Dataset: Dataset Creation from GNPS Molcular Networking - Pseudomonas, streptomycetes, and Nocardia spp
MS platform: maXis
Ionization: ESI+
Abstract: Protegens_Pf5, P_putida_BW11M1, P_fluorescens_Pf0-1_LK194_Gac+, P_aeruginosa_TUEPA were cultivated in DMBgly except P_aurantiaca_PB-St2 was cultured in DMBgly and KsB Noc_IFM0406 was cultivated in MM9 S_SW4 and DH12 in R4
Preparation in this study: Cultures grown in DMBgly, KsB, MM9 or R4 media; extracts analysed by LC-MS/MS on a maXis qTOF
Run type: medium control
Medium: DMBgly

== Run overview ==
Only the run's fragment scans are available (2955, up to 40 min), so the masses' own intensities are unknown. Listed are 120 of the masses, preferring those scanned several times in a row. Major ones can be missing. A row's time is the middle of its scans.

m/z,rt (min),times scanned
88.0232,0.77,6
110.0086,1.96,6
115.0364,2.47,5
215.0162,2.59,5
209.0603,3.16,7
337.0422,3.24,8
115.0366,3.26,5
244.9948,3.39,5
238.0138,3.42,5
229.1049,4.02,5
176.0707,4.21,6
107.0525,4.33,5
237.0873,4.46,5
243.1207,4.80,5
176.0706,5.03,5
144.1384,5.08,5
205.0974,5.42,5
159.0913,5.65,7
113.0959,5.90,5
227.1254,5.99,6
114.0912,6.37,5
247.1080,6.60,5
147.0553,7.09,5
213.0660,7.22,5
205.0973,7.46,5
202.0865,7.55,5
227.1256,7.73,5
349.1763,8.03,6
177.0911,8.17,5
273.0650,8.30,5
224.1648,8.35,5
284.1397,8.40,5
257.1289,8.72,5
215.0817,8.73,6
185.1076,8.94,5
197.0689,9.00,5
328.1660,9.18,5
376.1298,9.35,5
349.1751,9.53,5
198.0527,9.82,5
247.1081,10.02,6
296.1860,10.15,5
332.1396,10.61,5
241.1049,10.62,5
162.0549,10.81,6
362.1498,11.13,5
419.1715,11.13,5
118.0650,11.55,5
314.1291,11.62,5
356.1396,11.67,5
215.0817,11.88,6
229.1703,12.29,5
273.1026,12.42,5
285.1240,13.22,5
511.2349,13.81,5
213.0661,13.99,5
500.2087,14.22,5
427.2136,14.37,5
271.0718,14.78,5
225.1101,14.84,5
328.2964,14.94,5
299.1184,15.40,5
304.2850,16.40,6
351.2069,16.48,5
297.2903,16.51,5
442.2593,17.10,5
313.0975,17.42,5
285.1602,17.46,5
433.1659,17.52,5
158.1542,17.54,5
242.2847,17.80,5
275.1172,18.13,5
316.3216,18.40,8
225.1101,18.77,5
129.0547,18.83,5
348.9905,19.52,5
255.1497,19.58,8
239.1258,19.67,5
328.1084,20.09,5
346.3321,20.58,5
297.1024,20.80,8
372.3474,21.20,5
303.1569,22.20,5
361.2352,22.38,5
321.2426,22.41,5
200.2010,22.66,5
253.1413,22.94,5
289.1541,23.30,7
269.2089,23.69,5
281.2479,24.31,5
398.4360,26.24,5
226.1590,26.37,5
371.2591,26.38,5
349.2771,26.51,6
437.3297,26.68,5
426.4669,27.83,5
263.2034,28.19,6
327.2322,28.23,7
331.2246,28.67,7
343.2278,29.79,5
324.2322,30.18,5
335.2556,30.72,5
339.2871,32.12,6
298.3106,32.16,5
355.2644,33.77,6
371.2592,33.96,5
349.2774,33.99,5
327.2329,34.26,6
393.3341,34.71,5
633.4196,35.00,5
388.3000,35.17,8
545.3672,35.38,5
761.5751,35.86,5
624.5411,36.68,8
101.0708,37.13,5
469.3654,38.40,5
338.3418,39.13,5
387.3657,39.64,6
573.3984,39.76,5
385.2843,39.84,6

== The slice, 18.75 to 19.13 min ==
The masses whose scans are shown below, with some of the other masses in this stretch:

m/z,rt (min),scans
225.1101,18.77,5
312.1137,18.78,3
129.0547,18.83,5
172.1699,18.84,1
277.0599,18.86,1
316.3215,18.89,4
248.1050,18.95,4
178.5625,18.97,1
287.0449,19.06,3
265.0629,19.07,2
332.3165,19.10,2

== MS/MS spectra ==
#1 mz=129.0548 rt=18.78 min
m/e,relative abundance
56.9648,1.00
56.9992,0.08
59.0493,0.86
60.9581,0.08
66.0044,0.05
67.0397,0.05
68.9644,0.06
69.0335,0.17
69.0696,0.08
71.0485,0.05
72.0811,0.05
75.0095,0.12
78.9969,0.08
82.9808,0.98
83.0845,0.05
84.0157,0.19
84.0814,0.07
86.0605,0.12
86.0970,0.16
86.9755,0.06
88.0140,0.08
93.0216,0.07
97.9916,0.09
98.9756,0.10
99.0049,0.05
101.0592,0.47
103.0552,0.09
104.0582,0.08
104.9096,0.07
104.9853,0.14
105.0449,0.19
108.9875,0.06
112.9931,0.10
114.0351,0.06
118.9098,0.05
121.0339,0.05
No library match. Formula: undetermined. Neutral losses: CO to 101.0592, C2H4O2 to 69.0335. Fragments with one fitting formula: 69.0696 C5H9+, 69.0335 C4H5O+, 59.0493 C3H7O+.

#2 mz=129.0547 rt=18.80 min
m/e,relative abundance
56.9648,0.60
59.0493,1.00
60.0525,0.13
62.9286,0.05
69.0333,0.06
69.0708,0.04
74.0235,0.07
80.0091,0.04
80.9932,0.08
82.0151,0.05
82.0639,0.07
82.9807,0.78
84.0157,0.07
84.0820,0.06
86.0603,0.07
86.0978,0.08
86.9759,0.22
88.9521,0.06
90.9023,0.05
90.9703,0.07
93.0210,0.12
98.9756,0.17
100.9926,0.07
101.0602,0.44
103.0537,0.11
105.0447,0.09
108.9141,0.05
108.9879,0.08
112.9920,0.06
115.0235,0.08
Best ion formula, uncertain: C6H9O3+. Some main peaks are unassigned, so the spectrum may be mixed.

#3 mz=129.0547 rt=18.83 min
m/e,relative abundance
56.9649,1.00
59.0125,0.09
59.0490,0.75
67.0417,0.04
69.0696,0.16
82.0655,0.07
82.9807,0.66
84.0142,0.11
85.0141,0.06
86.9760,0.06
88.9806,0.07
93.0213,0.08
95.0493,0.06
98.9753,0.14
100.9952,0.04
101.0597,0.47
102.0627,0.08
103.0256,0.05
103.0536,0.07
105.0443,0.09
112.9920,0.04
Best ion formula, uncertain: C6H9O3+. Some main peaks are unassigned, so the spectrum may be mixed.

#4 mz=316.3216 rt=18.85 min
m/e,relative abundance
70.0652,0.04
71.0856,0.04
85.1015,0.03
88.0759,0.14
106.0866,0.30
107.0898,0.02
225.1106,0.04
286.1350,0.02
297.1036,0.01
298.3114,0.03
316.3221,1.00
The ion is C19H42NO2+. (p = 1.00).
Annotated peaks:
  316.3221 precursor
  298.3114 C19H40NO+ loss of H2O
  85.1015 C6H13+
  71.0856 C5H11+

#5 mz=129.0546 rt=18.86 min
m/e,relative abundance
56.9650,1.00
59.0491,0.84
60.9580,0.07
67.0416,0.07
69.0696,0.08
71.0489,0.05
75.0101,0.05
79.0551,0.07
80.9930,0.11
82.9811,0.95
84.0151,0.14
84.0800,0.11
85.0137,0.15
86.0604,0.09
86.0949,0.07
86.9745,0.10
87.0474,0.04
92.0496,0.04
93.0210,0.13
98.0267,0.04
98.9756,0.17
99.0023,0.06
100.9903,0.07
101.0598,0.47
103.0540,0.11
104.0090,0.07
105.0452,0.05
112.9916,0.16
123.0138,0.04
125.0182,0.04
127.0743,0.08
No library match. Formula: undetermined. Neutral losses: CO to 101.0598. Fragments with one fitting formula: 101.0598 C5H9O2+, 79.0551 C6H7+, 69.0696 C5H9+, 59.0491 C3H7O+.

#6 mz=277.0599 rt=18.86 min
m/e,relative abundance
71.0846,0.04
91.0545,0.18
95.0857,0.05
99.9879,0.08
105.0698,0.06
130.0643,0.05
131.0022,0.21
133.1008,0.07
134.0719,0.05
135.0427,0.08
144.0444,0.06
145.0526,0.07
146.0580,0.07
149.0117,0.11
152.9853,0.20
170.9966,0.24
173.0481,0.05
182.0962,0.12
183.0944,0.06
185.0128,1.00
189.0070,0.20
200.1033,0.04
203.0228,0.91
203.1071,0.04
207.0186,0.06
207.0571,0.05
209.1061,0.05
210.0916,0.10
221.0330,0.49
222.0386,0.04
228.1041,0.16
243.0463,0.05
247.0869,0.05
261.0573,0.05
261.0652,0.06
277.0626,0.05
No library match. Formula: undetermined. Neutral losses: C6H10O4 to 131.0022. Fragments with one fitting formula: 95.0857 C7H11+, 91.0545 C7H7+. Often a marker: 91.0545 (benzyl or tropylium); isomers are possible.

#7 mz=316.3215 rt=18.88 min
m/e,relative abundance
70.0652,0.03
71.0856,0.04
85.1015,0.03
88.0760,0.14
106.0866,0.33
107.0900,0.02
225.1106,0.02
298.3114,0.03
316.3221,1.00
The ion is C19H42NO2+. (p = 1.00).
Annotated peaks:
  316.3221 precursor
  298.3114 C19H40NO+ loss of H2O
  85.1015 C6H13+
  71.0856 C5H11+

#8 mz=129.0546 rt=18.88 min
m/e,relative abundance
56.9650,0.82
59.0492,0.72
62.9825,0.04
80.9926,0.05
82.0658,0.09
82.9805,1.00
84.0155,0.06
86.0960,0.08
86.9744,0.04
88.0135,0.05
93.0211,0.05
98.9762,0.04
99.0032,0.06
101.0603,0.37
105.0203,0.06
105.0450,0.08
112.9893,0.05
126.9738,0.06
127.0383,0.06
Best ion formula, uncertain: C6H9O3+. Some main peaks are unassigned, so the spectrum may be mixed.

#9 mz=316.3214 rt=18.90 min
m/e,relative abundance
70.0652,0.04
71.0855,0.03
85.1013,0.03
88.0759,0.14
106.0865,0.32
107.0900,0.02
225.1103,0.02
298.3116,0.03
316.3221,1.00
The ion is C19H42NO2+. (p = 1.00).
Annotated peaks:
  316.3221 precursor
  298.3116 C19H40NO+ loss of H2O
  85.1013 C6H13+
  71.0855 C5H11+

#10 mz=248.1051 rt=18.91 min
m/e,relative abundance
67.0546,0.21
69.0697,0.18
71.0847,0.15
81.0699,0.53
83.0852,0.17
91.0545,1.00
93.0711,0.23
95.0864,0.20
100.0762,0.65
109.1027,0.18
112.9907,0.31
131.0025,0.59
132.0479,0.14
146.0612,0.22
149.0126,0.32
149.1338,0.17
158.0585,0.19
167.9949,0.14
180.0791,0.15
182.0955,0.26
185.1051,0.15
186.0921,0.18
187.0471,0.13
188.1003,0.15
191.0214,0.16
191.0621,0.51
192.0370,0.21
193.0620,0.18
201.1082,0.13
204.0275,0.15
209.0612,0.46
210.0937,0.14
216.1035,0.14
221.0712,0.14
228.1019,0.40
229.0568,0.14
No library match. Formula: undetermined. Fragments with one fitting formula: 100.0762 C5H10NO+, 95.0864 C7H11+, 91.0545 C7H7+, 83.0852 C6H11+, 81.0699 C6H9+, 69.0697 C5H9+, 67.0546 C5H7+. Often a marker: 91.0545 (benzyl or tropylium); isomers are possible.

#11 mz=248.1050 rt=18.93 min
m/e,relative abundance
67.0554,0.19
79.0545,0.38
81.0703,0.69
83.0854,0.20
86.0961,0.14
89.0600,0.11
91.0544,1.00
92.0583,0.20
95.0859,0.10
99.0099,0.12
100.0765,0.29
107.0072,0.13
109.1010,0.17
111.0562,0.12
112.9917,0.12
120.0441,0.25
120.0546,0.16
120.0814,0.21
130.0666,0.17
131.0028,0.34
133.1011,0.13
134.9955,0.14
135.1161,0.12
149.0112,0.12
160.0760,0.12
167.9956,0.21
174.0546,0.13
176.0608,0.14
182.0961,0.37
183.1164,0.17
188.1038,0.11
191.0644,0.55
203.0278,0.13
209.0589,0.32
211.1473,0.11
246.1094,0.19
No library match. Formula: undetermined. Fragments with one fitting formula: 133.1011 C10H13+, 120.0814 C8H10N+, 111.0562 C5H7N2O+, 109.1010 C8H13+, 100.0765 C5H10NO+, 95.0859 C7H11+, 91.0544 C7H7+, 89.0600 C4H9O2+, 86.0961 C5H12N+, 83.0854 C6H11+, 81.0703 C6H9+, 79.0545 C6H7+. Often a marker: 120.0814 (phenylalanine immonium), 91.0544 (benzyl or tropylium); isomers are possible.

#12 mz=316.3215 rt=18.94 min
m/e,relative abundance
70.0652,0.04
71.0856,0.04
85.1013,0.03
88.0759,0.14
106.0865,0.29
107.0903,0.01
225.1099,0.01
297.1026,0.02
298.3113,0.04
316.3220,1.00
The ion is C19H42NO2+. (p = 1.00).
Annotated peaks:
  316.3220 precursor
  298.3113 C19H40NO+ loss of H2O
  85.1013 C6H13+
  71.0856 C5H11+

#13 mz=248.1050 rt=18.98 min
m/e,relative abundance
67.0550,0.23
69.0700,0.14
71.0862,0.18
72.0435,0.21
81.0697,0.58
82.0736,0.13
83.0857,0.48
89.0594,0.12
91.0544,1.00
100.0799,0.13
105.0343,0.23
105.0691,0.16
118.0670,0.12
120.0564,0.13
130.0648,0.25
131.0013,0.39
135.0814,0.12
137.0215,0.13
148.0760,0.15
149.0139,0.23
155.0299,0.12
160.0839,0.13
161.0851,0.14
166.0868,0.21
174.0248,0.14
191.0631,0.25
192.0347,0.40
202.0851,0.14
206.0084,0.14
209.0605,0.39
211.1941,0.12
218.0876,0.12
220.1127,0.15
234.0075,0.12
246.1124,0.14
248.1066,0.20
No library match. Tentative formulas, best first: C10H19NO4P+ 0.16. Fragments with one fitting formula: 135.0814 C9H11O+, 130.0648 C9H8N+, 91.0544 C7H7+, 89.0594 C4H9O2+, 83.0857 C6H11+, 81.0697 C6H9+, 71.0862 C5H11+, 69.0700 C5H9+, 67.0550 C5H7+. Often a marker: 130.0648 (indole methylene), 91.0544 (benzyl or tropylium); isomers are possible.

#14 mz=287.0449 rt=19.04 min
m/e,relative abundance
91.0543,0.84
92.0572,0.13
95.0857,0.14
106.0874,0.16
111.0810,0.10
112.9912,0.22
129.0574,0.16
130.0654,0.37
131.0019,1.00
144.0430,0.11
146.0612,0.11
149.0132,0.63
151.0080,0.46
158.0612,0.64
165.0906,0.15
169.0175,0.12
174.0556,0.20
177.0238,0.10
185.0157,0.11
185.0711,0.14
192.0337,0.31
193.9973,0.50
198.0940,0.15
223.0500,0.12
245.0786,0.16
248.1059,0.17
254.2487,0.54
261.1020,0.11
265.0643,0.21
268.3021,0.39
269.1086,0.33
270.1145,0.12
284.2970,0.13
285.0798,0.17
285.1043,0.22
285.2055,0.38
The ion is C13H13NaO4P+. This ion alone may not settle the call.

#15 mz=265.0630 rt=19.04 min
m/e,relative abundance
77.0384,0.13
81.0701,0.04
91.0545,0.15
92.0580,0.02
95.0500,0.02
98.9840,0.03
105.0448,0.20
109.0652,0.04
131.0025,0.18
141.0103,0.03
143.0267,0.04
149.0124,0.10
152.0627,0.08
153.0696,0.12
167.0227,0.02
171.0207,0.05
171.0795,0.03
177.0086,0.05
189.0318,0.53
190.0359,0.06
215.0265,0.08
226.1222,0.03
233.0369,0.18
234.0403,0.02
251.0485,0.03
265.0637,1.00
Tentatively methyl diphenyl phosphate, COP(=O)(Oc1ccccc1)Oc1ccccc1 (C13H13O4P, [M+H]+). (p = 0.57).
Annotated peaks:
  265.0637 precursor
  251.0485 C12H12O4P+ loss of CH2
  233.0369 C12H10O3P+ loss of CH4O
  189.0318 C7H10O4P+ loss of C6H4
  171.0207 C7H8O3P+ loss of C6H6O
  153.0696 C12H9+
  152.0627 C12H8+•
  109.0652 C7H9O+
  98.9840 H4O4P+
  95.0500 C6H7O+
  91.0545 C7H7+
  81.0701 C6H9+
  77.0384 C6H5+
Possible structures for C13H13O4P [M+H]+ (probability):
  methyl diphenyl phosphate, COP(=O)(Oc1ccccc1)Oc1ccccc1 0.57
  something else 0.43

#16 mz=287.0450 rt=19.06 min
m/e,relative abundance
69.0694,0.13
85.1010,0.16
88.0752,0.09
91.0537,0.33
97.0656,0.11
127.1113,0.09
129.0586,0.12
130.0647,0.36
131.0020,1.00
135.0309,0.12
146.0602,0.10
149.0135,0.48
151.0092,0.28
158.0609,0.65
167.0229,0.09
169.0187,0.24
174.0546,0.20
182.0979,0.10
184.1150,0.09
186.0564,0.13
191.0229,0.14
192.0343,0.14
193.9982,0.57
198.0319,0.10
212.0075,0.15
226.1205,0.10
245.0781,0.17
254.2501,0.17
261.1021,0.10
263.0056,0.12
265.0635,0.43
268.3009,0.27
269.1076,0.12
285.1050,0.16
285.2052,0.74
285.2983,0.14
Elutes with scan 15, and the two masses fit one molecule, C13H13O4P, as [M+H]+ there and [M+Na]+ here. The ion is then C13H13NaO4P+.

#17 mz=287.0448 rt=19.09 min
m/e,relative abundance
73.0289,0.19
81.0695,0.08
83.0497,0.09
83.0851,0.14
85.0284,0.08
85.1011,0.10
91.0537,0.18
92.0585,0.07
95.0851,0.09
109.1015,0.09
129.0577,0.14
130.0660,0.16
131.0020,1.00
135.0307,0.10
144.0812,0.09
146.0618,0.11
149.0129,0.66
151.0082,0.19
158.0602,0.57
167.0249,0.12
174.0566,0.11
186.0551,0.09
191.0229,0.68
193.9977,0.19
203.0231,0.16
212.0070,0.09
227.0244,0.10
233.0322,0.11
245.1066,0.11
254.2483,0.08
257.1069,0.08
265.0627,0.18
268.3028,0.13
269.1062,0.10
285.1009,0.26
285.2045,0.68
Appears at about the same time as scan 15, and the two masses fit one molecule, C13H13O4P, as [M+H]+ there and [M+Na]+ here. The ion is then C13H13NaO4P+.

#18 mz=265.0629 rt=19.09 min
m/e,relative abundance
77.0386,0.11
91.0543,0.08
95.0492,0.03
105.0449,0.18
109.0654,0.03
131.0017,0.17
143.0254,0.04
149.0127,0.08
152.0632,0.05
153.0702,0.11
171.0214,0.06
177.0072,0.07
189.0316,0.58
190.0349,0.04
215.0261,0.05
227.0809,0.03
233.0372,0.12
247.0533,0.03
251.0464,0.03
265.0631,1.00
Tentatively methyl diphenyl phosphate, COP(=O)(Oc1ccccc1)Oc1ccccc1 (C13H13O4P, [M+H]+). (p = 0.57).
Annotated peaks:
  265.0631 precursor
  251.0464 C12H12O4P+ loss of CH2
  247.0533 C13H12O3P+ loss of H2O
  233.0372 C12H10O3P+ loss of CH4O
  189.0316 C7H10O4P+ loss of C6H4
  171.0214 C7H8O3P+ loss of C6H6O
  153.0702 C12H9+
  109.0654 C7H9O+
  95.0492 C6H7O+
  91.0543 C7H7+
  77.0386 C6H5+
Possible structures for C13H13O4P [M+H]+ (probability):
  methyl diphenyl phosphate, COP(=O)(Oc1ccccc1)Oc1ccccc1 0.57
  something else 0.43

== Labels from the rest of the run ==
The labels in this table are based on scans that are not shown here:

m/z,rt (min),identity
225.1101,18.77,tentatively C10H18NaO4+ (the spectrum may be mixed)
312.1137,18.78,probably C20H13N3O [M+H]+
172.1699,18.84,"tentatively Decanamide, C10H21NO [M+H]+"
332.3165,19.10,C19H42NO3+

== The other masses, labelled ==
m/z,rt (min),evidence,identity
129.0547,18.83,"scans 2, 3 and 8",tentatively C6H9O3+ (the spectrum may be mixed)
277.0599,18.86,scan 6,not assigned
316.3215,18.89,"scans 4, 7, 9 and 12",C19H42NO2+
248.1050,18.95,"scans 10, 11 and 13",not assigned
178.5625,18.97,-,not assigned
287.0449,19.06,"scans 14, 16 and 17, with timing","probably [M+Na]+ of the molecule that gives 265.0629 (tentatively methyl diphenyl phosphate), usually a lab contaminant"
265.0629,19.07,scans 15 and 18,"tentatively methyl diphenyl phosphate, C13H13O4P [M+H]+, usually a lab contaminant"

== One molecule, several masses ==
- At 19.07 min, 2 masses probably come from one molecule, tentatively methyl diphenyl phosphate (C13H13O4P), usually a lab contaminant: 265.0629 [M+H]+ and 287.0449 [M+Na]+.